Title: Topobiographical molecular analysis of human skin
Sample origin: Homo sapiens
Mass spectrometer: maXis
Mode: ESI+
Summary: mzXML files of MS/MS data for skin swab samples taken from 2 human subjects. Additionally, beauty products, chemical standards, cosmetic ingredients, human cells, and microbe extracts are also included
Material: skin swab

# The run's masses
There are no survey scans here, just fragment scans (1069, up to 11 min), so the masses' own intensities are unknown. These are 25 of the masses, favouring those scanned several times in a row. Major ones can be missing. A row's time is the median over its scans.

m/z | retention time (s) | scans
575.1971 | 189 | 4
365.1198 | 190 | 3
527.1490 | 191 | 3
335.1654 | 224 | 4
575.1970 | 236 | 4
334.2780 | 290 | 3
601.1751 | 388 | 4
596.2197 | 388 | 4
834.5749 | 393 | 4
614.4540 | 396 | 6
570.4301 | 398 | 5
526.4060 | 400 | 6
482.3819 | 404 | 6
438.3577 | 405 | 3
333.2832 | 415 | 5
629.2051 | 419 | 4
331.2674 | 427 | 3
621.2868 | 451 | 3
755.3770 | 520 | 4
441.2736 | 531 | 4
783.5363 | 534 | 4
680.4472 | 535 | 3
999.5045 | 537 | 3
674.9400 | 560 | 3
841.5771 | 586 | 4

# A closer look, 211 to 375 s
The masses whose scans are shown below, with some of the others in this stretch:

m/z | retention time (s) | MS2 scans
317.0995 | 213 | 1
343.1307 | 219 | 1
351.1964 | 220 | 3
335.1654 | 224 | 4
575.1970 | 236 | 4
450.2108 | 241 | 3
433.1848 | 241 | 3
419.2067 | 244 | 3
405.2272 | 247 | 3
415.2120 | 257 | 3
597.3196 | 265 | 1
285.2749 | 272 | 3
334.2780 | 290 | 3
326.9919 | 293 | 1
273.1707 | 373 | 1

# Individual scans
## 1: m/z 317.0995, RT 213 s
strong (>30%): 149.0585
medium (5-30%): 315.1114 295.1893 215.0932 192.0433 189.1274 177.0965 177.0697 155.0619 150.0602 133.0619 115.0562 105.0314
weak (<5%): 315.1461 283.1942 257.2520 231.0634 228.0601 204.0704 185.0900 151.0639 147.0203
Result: Best ion formula, uncertain: C15H18NaO6+. Confidence 0.55.
Peak formulas, by exact mass:
  133.0619 C7H10NaO+
  149.0585 C9H9O2+
  177.0697 C14H9+
  189.1274 C13H17O+

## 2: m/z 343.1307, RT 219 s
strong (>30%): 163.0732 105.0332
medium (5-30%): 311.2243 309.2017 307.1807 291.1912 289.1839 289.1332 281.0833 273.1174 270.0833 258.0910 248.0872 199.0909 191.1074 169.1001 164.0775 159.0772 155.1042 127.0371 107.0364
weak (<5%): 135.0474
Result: Best ion formula, uncertain: C13H24N2NaO5S+. This spectrum alone may not be enough to confirm it. Confidence 0.55.
Peak formulas, by exact mass:
  105.0332 C7H5O+
  135.0474 C5H11O2S+
  281.0833 C12H18NaO4S+ (CH6N2O lost)

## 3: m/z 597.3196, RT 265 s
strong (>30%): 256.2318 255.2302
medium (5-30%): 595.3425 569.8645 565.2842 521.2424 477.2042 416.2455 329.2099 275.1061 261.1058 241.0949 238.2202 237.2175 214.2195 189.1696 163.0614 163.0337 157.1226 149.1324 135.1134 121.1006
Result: Best ion formula, uncertain: C38H45O6+. This scan alone may not settle the call. Confidence 0.87.
Peak formulas, by exact mass:
  121.1006 C9H13+
  149.1324 C11H17+
  157.1226 C9H17O2+
  237.2175 C16H29O+
  255.2302 C16H31O2+
  275.1061 C19H15O2+
  329.2099 C21H29O3+
Ranked candidates for C19H22O3 [2M+H]+:
  0.27 acerogenin A, Oc1ccc2cc1Oc1ccc(cc1)CCC(O)CCCC2
  0.20 Acerogenin B, Oc1ccc2cc1Oc1ccc(cc1)CCCCC(O)CC2
  0.03 Oc1cc2ccc1Oc1ccc(cc1)CCC(O)CCCC2
  0.50 not listed

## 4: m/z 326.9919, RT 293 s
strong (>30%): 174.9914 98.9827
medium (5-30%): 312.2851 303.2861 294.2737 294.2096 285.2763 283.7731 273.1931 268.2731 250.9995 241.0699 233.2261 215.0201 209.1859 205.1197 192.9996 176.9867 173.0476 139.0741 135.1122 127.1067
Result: Best ion formula, uncertain: C13H9Cl2N2O4+.

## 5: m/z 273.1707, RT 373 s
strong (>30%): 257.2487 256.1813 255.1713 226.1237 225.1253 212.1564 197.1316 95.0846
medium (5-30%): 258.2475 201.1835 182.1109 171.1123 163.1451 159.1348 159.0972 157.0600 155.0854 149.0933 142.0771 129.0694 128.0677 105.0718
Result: Best ion formula, uncertain: C14H25O5+. This scan alone may not settle the call. Some main peaks are unassigned, so the spectrum may be mixed.

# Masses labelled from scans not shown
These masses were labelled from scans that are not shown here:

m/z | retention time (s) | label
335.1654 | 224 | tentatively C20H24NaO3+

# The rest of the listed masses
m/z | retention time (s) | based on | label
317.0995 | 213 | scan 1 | tentatively C15H18NaO6+
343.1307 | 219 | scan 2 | tentatively C13H24N2NaO5S+
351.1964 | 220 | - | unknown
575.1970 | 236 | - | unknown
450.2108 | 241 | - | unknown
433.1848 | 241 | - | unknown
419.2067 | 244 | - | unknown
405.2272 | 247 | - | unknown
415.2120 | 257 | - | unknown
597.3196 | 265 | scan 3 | tentatively C38H45O6+
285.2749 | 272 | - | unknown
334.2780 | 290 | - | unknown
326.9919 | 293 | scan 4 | tentatively C13H9Cl2N2O4+
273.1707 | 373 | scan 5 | tentatively C14H25O5+ (the spectrum may be mixed)